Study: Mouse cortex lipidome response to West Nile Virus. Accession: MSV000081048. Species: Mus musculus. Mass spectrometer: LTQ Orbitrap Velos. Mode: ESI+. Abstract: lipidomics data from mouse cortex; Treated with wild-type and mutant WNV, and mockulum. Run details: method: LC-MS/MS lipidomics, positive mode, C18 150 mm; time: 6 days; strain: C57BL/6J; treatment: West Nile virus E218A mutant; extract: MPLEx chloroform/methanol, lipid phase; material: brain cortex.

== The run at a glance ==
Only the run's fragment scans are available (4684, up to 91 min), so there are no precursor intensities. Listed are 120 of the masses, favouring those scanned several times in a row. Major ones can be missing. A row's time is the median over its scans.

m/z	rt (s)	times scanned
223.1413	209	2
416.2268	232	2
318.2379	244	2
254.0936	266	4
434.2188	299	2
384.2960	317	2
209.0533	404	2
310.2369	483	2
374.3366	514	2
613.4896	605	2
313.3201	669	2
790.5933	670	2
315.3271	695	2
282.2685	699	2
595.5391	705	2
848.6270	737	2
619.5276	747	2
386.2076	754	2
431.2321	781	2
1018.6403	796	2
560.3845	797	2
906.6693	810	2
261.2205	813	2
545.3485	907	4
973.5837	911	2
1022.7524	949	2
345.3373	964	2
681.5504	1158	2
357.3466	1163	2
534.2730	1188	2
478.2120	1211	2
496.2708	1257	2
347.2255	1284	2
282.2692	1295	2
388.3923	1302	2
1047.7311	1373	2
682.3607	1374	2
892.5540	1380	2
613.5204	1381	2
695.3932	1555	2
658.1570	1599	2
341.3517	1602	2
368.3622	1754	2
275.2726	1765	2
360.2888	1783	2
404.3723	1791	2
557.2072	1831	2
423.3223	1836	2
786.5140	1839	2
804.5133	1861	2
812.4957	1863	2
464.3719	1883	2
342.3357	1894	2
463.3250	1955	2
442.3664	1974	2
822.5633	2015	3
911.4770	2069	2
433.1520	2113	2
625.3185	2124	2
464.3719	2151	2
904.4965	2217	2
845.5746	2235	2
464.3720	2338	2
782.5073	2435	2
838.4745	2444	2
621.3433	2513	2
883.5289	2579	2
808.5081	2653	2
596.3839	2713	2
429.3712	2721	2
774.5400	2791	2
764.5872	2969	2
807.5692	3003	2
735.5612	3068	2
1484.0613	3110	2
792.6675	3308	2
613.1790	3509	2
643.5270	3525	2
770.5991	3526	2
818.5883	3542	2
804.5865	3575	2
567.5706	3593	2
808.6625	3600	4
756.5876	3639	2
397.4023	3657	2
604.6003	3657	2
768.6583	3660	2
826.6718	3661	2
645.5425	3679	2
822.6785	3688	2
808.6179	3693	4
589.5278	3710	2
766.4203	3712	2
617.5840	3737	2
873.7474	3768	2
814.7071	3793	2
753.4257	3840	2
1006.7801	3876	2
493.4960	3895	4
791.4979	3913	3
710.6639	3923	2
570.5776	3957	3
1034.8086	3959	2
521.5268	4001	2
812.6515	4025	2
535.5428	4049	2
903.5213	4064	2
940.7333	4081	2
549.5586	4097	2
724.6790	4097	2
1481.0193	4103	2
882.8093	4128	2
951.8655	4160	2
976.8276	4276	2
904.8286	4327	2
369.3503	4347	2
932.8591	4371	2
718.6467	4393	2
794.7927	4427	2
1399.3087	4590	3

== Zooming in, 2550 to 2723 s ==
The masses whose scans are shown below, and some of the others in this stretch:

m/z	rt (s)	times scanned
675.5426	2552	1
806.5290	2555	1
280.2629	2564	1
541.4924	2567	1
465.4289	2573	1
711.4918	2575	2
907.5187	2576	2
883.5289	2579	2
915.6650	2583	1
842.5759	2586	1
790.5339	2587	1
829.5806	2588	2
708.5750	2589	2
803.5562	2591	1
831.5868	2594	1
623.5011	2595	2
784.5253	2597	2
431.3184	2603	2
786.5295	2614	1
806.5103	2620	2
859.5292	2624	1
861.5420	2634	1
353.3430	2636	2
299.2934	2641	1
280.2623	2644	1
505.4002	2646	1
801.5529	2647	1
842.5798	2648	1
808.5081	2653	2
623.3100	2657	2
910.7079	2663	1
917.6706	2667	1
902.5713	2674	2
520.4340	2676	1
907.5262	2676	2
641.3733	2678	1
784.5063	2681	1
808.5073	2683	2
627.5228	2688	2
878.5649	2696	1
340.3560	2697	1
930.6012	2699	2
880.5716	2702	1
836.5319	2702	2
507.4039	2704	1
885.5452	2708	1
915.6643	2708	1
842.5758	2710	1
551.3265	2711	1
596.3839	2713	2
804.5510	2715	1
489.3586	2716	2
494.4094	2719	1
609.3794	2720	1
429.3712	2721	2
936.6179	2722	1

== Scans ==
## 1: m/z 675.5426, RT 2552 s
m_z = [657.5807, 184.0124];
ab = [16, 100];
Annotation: Tentatively the lipid SM 32:1;O2 (C37H75N2O6P, [M+H]+). (p = 0.59)

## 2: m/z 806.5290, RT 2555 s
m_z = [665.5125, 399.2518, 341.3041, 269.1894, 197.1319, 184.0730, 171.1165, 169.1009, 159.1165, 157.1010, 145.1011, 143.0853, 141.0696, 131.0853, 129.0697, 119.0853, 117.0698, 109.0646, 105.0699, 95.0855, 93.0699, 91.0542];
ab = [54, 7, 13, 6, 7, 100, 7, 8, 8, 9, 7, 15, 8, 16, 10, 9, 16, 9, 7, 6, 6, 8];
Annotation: Ion formula C45H77NO9P+; adduct and structure open. (p = 0.92) Likely class: Glycerophospholipids.

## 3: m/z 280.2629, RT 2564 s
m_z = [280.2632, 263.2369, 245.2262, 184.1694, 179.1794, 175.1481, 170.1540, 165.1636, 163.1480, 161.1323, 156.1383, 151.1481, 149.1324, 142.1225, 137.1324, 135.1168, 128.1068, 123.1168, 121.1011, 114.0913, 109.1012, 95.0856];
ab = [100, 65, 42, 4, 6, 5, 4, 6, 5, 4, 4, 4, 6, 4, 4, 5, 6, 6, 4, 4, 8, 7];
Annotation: Ion formula C18H34NO+; adduct and structure open. (p = 1.00)

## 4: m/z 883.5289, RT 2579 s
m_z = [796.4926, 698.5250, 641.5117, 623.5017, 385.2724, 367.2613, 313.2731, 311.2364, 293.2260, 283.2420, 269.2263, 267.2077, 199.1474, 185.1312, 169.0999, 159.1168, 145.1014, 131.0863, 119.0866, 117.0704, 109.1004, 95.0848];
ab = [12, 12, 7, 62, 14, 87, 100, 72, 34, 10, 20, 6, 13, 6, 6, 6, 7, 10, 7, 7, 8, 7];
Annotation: Lipid PI 38:6 (C47H79O13P, [M+H]+); chains and positions are not fixed. (p = 0.94)

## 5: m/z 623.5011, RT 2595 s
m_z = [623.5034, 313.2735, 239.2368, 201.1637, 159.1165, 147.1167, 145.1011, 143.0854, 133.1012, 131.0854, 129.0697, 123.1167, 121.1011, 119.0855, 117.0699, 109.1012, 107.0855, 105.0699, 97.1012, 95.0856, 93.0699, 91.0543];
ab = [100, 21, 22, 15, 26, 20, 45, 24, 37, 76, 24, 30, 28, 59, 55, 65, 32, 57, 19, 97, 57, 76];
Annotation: Ion C41H67O4+, likely [M+H-H2O]+ of C41H68O5; structure open. (p = 0.96) Likely class: Glycerolipids.

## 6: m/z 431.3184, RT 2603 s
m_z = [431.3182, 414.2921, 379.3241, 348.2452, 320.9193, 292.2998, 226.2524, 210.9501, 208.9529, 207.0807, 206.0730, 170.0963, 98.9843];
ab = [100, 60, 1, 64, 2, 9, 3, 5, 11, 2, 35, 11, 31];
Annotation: Losses from the precursor: NH3 to 414.2921. Low-mass fragments fit 170.0963 C12H12N+. Formula candidates: C27H44ClN2+ 0.23. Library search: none.

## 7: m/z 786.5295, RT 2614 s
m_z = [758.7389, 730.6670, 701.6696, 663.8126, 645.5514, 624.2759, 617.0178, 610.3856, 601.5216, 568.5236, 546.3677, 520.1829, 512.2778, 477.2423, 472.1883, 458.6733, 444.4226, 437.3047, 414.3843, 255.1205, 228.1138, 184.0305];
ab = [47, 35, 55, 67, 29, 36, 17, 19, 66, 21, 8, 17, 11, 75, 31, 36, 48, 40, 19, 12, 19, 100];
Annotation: Lipid: PS 36:3 (C42H76NO10P, [M+H]+).

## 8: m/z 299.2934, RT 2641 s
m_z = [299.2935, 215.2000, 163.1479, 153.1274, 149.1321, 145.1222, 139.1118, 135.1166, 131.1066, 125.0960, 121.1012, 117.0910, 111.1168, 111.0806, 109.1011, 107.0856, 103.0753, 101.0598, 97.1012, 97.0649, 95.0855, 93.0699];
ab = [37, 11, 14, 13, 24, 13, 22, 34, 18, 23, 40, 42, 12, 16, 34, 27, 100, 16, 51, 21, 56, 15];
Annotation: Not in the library, but it fragments like Methyl hexadecanoate (CCCCCCCCCCCCCCCC(=O)OC) offset by +28.0313 = +C2H4. Ion C19H39O2+, neutral C19H38O2. Probably C2H4 more (chain two carbons longer, or two methyls); the site is not known. The scaffold is a hypothesis.

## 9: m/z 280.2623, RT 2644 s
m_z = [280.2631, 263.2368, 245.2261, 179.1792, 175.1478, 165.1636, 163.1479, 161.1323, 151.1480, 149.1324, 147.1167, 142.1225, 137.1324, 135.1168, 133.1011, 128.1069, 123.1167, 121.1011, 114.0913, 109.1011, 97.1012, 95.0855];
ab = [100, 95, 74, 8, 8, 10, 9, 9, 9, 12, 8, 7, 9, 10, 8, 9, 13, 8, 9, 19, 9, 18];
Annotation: Ion formula C18H34NO+; adduct and structure open. (p = 1.00)

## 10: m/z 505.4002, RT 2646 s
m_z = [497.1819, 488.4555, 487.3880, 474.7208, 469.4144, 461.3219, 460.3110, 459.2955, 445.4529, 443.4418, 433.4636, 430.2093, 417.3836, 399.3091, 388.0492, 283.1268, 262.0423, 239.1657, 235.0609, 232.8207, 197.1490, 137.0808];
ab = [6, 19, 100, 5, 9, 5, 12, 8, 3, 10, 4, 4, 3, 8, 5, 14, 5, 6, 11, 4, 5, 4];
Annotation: Formula candidates: C30H53N2O4+ 0.36. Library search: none.

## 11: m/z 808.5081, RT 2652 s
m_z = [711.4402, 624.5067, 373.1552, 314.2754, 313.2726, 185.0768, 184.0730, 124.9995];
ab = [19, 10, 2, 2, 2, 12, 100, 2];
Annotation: Ion C44H75NO10P+, likely [M+H]+ of C44H74NO10P; structure open. (p = 0.97) Likely class: Glycerophospholipids.

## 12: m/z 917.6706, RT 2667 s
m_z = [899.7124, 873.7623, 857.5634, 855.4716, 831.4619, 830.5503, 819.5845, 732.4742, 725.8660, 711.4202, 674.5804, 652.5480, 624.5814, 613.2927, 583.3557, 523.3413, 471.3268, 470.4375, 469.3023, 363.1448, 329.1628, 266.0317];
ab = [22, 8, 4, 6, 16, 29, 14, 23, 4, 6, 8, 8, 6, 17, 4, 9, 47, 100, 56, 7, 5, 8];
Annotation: Tentative composition C53H94N2O8P+. (p = 0.53)

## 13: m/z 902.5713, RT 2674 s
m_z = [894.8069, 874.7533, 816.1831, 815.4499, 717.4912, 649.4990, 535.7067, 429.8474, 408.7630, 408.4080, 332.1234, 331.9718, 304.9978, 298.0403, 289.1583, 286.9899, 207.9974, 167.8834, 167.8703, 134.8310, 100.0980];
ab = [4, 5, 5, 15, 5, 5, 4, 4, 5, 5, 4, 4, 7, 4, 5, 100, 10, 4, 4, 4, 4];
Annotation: Lipid PI 38:5 (C47H81O13P, [M+NH4]+); chains and positions are not fixed. Another ion of the same compound would help confirm this. (p = 0.91)

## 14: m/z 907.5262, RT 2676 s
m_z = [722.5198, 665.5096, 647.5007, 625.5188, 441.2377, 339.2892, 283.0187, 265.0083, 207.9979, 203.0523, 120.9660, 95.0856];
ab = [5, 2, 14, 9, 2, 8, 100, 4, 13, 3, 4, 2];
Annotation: Elutes with scan 13, and together they fit one molecule, C47H81O13P, as [M+NH4]+ there and [M+Na]+ here. That would make the ion C47H81NaO13P+.

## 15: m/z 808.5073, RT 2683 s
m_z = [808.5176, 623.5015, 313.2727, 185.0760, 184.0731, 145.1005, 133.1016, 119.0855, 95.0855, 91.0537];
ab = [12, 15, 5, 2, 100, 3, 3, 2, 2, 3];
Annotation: Ion C44H75NO10P+, likely [M+H]+ of C44H74NO10P; structure open. (p = 0.96) Likely class: Glycerophospholipids.

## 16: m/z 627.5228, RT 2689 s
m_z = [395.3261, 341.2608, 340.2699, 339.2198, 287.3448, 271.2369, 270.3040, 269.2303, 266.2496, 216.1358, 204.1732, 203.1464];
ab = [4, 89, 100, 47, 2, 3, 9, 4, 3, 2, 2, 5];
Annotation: Tentative composition C41H69O4+. The selected precursor is its M+2 isotope peak.

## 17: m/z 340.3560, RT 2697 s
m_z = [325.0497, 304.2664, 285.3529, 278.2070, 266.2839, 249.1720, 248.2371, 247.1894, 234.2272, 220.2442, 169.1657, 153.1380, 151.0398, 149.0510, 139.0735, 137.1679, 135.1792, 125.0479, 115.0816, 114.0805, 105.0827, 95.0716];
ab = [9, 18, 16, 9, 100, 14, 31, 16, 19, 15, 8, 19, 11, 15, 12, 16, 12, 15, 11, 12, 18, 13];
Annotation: Tentative composition C22H46NO+. Much of the strong signal is not assigned to this ion.

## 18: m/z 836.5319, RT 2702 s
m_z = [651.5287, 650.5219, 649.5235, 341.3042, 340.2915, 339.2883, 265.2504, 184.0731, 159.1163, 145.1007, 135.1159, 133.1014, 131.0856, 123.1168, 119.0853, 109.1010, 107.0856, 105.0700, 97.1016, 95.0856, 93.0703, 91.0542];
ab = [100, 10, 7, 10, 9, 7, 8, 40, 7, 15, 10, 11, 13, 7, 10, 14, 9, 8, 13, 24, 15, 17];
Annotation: Low-mass fragments fit 145.1007 C11H13+, 109.1010 C8H13+, 95.0856 C7H11+, 93.0703 C7H9+, 91.0542 C7H7+. No confident formula. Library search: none.

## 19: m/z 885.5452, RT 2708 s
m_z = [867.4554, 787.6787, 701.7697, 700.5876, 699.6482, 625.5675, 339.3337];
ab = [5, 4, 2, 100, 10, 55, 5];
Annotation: Tentative composition C47H82O13P+. A better scan would help confirm this.

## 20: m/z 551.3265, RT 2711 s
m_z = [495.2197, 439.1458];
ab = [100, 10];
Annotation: Ion formula C34H48O4P+; adduct and structure open. A better scan would help confirm this. Much of the strong signal is not assigned to this ion.

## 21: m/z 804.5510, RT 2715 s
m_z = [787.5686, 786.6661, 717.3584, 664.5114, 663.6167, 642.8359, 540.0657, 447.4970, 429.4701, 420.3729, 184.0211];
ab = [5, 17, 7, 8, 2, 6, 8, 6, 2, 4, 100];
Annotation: Tentative composition C46H79NO8P+. A better scan would help confirm this.

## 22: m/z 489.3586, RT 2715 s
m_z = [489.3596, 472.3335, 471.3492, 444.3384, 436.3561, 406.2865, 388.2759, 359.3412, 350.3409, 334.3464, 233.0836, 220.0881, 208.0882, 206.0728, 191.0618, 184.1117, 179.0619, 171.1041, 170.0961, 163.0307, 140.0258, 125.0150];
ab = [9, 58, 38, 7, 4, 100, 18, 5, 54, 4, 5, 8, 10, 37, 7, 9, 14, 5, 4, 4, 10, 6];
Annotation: Losses from the precursor: NH3 to 472.3335, H2O to 471.3492. Formula candidates: C30H50ClN2O+ 0.12. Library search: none.

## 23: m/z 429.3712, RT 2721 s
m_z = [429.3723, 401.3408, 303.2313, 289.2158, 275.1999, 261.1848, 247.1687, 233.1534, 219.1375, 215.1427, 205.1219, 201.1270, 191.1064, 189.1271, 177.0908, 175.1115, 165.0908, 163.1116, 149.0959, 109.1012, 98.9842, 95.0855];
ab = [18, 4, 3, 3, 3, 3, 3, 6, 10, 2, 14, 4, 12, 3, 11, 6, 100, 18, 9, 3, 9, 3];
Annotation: Ion formula C29H49O2+; adduct and structure open. (p = 0.99) Likely class: Prenol lipids.

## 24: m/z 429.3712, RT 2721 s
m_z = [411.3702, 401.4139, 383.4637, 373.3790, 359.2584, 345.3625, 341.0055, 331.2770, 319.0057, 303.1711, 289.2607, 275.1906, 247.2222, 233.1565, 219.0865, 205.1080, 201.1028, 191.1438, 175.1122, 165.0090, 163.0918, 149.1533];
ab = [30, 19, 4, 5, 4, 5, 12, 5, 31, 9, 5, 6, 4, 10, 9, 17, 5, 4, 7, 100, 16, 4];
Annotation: Ion formula C29H49O2+; adduct and structure open. A better scan would help confirm this. Much of the strong signal is not assigned to this ion.

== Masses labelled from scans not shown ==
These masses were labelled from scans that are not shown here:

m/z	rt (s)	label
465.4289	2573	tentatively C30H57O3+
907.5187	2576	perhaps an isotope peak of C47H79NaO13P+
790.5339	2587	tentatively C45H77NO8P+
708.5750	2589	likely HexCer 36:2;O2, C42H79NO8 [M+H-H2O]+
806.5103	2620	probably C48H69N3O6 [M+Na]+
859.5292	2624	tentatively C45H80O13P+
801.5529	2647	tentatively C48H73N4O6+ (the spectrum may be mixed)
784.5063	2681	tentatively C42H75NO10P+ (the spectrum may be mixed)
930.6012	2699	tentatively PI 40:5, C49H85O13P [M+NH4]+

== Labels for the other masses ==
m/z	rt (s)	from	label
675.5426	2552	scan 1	tentatively SM 32:1;O2, C37H75N2O6P [M+H]+
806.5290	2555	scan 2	C45H77NO9P+
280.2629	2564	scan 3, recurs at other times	C18H34NO+ (perhaps background, or a peak's tail)
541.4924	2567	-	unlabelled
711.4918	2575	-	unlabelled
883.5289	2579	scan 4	PI 38:6, C47H79O13P [M+H]+
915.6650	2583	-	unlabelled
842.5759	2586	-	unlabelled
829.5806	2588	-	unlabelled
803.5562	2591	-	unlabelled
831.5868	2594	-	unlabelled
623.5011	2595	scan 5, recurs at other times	probably C41H68O5 [M+H-H2O]+ (perhaps background, or a peak's tail)
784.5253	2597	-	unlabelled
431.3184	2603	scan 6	unlabelled
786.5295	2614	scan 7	PS 36:3, C42H76NO10P [M+H]+
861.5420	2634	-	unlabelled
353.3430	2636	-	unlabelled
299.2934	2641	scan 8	C19H39O2+
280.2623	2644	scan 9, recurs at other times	C18H34NO+ (perhaps background, or a peak's tail)
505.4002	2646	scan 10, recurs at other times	unlabelled (perhaps background, or a peak's tail)
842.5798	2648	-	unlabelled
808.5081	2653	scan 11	probably C44H74NO10P [M+H]+
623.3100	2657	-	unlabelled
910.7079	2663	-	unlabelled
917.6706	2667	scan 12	tentatively C53H94N2O8P+
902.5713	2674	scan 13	likely PI 38:5, C47H81O13P [M+NH4]+
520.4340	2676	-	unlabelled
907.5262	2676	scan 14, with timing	probably [M+Na]+ of the molecule that gives 902.5713 (likely PI 38:5)
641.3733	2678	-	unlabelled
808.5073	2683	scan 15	probably C44H74NO10P [M+H]+
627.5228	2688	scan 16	perhaps an isotope peak of C41H69O4+
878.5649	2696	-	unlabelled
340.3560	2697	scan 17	tentatively C22H46NO+ (the spectrum may be mixed)
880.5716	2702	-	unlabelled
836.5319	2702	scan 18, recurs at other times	unlabelled (perhaps background, or a peak's tail)
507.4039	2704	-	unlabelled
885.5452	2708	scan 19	tentatively C47H82O13P+
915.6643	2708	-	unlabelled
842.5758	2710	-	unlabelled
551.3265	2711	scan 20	probably C34H48O4P+ (the spectrum may be mixed)
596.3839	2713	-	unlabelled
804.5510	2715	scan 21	tentatively C46H79NO8P+
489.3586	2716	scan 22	unlabelled
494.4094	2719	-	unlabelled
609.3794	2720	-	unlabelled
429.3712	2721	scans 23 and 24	C29H49O2+
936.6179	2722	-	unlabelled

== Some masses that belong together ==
- At 2674 s, 2 masses probably come from one molecule, likely PI 38:5 (C47H81O13P): 902.5713 [M+NH4]+ and 907.5262 [M+Na]+.